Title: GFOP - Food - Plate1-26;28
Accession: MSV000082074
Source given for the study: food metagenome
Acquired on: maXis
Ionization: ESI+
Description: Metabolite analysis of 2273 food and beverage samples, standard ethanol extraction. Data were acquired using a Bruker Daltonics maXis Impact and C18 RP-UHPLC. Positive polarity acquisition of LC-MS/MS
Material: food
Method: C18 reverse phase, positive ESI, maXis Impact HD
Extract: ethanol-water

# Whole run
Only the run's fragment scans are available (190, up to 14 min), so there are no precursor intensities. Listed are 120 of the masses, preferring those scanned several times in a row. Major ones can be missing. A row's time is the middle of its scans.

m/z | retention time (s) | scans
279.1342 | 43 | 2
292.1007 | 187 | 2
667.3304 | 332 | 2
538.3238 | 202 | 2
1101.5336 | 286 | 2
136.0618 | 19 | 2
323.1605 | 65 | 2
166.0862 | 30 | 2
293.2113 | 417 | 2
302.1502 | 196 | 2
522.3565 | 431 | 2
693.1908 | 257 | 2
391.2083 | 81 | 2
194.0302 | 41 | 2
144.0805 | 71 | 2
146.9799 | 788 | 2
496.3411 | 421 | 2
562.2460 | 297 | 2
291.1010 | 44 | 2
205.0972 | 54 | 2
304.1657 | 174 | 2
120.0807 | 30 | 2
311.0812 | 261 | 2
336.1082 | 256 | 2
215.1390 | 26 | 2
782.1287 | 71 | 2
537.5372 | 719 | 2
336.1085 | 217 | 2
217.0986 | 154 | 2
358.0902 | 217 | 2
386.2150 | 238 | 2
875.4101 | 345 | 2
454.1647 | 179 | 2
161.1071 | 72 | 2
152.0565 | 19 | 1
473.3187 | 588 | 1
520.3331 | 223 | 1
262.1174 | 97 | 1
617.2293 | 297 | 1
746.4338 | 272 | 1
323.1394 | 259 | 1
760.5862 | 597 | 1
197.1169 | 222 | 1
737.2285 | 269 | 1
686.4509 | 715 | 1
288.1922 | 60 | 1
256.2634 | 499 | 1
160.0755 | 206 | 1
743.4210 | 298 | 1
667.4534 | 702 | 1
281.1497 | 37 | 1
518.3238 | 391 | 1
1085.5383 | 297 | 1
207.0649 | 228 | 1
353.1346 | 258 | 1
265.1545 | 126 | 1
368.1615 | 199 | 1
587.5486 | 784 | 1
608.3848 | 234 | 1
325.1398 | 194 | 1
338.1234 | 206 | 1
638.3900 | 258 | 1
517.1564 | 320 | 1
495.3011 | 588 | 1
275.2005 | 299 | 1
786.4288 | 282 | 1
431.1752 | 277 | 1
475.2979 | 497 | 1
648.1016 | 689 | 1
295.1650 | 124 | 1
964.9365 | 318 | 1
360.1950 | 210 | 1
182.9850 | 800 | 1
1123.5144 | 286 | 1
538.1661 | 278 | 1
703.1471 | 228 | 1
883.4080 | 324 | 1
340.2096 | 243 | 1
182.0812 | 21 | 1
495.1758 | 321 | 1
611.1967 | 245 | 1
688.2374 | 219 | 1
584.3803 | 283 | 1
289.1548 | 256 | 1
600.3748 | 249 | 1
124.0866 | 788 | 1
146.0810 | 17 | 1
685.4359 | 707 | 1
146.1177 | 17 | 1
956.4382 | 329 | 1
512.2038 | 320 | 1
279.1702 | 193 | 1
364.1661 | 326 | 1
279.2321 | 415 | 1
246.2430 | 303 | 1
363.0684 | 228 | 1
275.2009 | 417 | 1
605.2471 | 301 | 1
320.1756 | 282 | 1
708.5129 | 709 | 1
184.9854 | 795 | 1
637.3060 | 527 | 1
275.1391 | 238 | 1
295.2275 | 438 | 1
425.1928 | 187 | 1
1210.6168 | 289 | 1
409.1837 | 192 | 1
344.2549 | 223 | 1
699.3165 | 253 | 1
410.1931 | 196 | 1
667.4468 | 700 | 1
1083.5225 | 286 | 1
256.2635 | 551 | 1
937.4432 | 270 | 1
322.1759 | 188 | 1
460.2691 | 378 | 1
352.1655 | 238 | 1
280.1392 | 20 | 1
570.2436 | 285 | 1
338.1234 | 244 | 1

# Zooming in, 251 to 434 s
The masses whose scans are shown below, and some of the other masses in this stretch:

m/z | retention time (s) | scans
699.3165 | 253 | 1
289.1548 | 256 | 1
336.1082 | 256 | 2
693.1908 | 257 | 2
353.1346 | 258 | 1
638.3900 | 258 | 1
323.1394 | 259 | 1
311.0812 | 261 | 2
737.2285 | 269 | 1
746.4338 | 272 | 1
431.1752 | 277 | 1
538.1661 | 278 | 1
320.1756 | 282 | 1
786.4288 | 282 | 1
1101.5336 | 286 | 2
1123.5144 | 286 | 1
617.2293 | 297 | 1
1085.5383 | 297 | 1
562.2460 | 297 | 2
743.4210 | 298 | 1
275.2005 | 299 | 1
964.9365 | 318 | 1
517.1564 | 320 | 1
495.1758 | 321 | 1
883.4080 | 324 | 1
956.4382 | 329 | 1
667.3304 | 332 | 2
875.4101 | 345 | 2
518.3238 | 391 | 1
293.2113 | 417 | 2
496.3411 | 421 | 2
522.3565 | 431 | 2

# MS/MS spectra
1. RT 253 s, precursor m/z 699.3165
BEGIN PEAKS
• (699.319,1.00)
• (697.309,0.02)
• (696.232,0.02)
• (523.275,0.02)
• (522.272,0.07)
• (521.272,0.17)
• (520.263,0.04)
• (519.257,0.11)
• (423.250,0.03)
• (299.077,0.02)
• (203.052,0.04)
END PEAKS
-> Ranked ion formulas (unconfirmed): C29H51N2O17+ 0.09.

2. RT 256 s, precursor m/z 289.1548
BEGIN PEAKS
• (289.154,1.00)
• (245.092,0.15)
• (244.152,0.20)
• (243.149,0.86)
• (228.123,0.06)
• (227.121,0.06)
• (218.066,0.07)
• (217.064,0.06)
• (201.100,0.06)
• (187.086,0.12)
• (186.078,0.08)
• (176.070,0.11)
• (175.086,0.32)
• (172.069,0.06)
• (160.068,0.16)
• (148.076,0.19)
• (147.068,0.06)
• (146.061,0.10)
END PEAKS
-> Likely formula C16H20N2O3 ([M+H]+, ion C16H21N2O3+). Estimated probability 0.88.
Peak assignments: 148.076 C9H10NO+; 175.086 C10H11N2O+; 176.070 C10H10NO2+; 187.086 C11H11N2O+; 243.149 C15H19N2O+; 245.092 C13H13N2O3+; 289.154 precursor

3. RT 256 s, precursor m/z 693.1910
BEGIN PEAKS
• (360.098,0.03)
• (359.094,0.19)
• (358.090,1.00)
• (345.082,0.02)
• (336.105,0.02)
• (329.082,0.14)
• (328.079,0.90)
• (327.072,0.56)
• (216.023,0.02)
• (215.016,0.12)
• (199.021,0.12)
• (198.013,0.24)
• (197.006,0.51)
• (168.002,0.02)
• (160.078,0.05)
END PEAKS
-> Best ion formula, uncertain: C32H34N2NaO14+. Estimated probability 0.68.
Peak assignments: 197.006 C6H6NaO6+; 215.016 C6H8NaO7+; 327.072 C14H15O9+; 328.079 C15H15NNaO6+

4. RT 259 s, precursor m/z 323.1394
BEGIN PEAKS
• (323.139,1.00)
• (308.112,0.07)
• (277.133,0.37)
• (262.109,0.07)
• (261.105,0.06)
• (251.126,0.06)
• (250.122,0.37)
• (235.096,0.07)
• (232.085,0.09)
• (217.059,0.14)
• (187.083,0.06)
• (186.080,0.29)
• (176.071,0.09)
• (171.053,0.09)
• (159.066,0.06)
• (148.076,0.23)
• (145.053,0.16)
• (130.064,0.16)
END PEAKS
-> Likely formula C19H18N2O3 ([M+H]+, ion C19H19N2O3+). Estimated probability 0.77.
Peak assignments: 145.053 C9H7NO+•; 148.076 C9H10NO+; 176.071 C10H10NO2+; 232.085 C12H12N2O3+•; 250.122 C17H16NO+; 262.109 C17H14N2O+•; 277.133 C18H17N2O+; 323.139 precursor

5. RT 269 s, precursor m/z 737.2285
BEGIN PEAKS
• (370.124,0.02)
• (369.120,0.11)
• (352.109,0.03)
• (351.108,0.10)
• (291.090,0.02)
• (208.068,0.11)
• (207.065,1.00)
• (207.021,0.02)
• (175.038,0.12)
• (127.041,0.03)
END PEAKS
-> Likely formula C34H42O19 ([M+H-H2O]+, ion C34H41O18+). Estimated probability 0.95. Likely class: Cinnamic acids and derivatives.
Peak assignments: 175.038 C10H7O3+; 207.065 C11H11O4+; 351.108 C17H19O8+
Candidates for C34H42O19 [M+H-H2O]+, with the chance of each: 1,2-Disinapoylgentiobiose, COc1cc(C=CC(=O)OC2OC(COC3OC(CO)C(O)C(O)C3O)C(O)C(O)C2OC(=O)C=Cc2cc(OC)c(O)c(OC)c2)cc(OC)c1O, p=0.06; 3',6-Disinapoylsucrose, COc1cc(C=CC(=O)OCC2OC(OC3(CO)OC(CO)C(O)C3OC(=O)C=Cc3cc(OC)c(O)c(OC)c3)C(O)C(O)C2O)cc(OC)c1O, p=0.06; COc1cc(C=CC(=O)OCC2OC(CO)(OC3OC(CO)C(O)C(OC(=O)C=Cc4cc(OC)c(O)c(OC)c4)C3O)C(O)C2O)cc(OC)c1O, p=0.03; not listed, p=0.85

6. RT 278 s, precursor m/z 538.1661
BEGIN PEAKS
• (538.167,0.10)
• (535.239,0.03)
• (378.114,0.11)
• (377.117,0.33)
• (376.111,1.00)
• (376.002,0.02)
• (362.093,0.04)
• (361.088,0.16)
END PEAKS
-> Ranked ion formulas (unconfirmed): C35H24NO5+ 0.16.

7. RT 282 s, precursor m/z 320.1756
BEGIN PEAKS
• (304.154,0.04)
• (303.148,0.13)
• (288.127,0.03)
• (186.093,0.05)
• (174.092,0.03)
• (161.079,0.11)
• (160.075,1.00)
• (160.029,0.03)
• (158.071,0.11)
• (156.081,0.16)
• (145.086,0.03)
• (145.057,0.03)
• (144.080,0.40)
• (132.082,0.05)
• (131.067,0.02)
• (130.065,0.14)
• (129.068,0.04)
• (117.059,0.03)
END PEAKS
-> Likely formula C20H21N3O ([M+H]+, ion C20H22N3O+). Estimated probability 0.78.
Peak assignments: 130.065 C9H8N+; 132.082 C9H10N+; 144.080 C10H10N+; 156.081 C11H10N+; 158.071 C9H8N3+; 160.075 C10H10NO+; 303.148 C20H19N2O+

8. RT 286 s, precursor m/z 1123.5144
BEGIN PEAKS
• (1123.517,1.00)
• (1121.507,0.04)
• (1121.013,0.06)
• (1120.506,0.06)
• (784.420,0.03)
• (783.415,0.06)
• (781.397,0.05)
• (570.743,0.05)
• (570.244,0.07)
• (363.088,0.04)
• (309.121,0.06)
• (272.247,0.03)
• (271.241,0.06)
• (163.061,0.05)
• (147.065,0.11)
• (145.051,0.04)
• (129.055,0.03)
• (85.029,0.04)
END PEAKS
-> Best ion formula, uncertain: C50H84NaO26+. Estimated probability 0.59.
Peak assignments: 85.029 C4H5O2+; 129.055 C6H9O3+; 147.065 C6H11O4+; 163.061 C6H11O5+; 271.241 C20H31+; 363.088 C12H20NaO11+; 1123.517 precursor
Candidates for C50H84O26 [M+Na]+, with the chance of each: C=CC(C)(CCC=C(C)CCC=C(C)CCC=C(C)COC1OC(COC2OC(C)C(O)C(O)C2O)C(O)C(O)C1OC1OC(CO)C(O)C(O)C1O)OC1OC(CO)C(O)C(O)C1OC1OC(CO)C(O)C(O)C1O, p=0.09; Capsianoside III, C=CC(C)(CCC=C(C)CCC=C(C)CCC=C(C)COC1OC(CO)C(O)C(O)C1OC1OC(COC2OC(C)C(O)C(O)C2O)C(O)C(O)C1O)OC1OC(CO)C(O)C(O)C1OC1OC(CO)C(O)C(O)C1O, p=0.06; not listed, p=0.85

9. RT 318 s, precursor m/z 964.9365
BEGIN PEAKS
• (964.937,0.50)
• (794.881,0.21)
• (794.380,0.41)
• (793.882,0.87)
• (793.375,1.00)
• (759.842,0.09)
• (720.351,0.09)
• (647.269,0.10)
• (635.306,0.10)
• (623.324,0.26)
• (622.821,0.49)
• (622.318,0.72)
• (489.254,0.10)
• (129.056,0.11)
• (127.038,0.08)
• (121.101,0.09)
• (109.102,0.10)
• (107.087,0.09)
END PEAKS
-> Fragments with one fitting formula: 121.101 C9H13+, 109.102 C8H13+.

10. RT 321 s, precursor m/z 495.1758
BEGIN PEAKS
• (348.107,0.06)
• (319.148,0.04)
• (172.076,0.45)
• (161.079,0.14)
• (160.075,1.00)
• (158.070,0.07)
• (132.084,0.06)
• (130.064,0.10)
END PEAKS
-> Ranked ion formulas (unconfirmed): C18H31N4O10S+ 0.26. Fragments with one fitting formula: 130.064 C9H8N+.

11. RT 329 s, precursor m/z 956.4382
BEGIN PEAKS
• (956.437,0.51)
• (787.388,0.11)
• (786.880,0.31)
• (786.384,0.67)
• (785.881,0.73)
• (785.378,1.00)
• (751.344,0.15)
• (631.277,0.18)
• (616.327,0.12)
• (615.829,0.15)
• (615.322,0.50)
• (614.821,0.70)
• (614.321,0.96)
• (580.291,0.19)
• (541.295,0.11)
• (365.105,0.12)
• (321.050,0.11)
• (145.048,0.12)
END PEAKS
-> Not annotated.

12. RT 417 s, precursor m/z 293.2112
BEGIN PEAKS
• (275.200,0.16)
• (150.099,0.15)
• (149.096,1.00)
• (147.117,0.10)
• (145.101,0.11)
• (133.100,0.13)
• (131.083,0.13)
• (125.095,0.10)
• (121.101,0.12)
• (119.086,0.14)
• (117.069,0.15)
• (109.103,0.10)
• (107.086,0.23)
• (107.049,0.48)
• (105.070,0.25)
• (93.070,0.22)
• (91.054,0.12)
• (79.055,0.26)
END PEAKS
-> Likely formula C18H28O3 ([M+H]+, ion C18H29O3+). Estimated probability 0.74.
Peak assignments: 79.055 C6H7+; 91.054 C7H7+; 93.070 C7H9+; 105.070 C8H9+; 107.049 C7H7O+; 107.086 C8H11+; 117.069 C9H9+; 119.086 C9H11+; 121.101 C9H13+; 125.095 C8H13O+; 145.101 C11H13+; 147.117 C11H15+; 149.096 C10H13O+; 275.200 C18H27O2+

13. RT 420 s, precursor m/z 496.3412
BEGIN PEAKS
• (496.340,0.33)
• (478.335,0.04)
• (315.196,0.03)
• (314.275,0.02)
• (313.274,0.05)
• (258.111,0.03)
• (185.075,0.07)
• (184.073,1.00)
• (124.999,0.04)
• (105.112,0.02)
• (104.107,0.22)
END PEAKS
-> Fragments are those of a lysophosphatidylcholine. Mass fits LPC 16:0, C24H50NO7P, as [M+H]+.
Peak assignments: 104.107 C5H14NO+; 124.999 C2H6O4P+; 184.073 C5H15NO4P+; 313.274 C19H37O3+; 496.340 precursor

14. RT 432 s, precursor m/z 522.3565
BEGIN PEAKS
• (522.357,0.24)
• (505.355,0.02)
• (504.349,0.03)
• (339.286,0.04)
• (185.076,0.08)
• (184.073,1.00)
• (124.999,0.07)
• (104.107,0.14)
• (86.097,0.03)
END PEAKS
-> lysophosphatidylcholine; LPC 18:1; C26H52NO7P; [M+H]+.
Peak assignments: 104.107 C5H14NO+; 184.073 C5H15NO4P+; 522.357 precursor

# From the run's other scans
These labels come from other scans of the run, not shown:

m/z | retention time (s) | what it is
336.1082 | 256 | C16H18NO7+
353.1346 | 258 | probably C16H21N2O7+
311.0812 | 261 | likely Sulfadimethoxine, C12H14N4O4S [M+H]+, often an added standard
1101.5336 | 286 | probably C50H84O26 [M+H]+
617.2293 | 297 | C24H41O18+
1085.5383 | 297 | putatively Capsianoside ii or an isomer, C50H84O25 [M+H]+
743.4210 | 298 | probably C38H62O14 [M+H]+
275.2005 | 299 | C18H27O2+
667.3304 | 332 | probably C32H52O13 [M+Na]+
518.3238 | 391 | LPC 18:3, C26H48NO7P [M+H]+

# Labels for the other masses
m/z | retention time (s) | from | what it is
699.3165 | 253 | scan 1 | not assigned
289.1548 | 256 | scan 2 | probably C16H20N2O3 [M+H]+
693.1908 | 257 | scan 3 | tentatively C32H34N2NaO14+
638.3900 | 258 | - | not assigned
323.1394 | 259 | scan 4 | probably C19H18N2O3 [M+H]+
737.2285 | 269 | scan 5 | probably C34H42O19 [M+H-H2O]+
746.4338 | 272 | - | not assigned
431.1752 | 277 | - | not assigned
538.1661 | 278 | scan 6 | not assigned
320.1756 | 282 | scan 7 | probably C20H21N3O [M+H]+
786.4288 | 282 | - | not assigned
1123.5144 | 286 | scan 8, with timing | probably [M+Na]+ of the molecule that gives 1101.5336 (C50H84O26)
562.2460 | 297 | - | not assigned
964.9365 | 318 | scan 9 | not assigned
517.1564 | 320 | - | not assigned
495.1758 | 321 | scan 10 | not assigned
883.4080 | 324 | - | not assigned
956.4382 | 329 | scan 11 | not assigned
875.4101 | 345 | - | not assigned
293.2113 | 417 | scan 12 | probably C18H28O3 [M+H]+
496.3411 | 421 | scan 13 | LPC 16:0, C24H50NO7P [M+H]+
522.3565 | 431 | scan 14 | LPC 18:1, C26H52NO7P [M+H]+

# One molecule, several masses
- At 286 s, 2 masses probably come from one molecule, C50H84O26: 1101.5336 [M+H]+ and 1123.5144 [M+Na]+.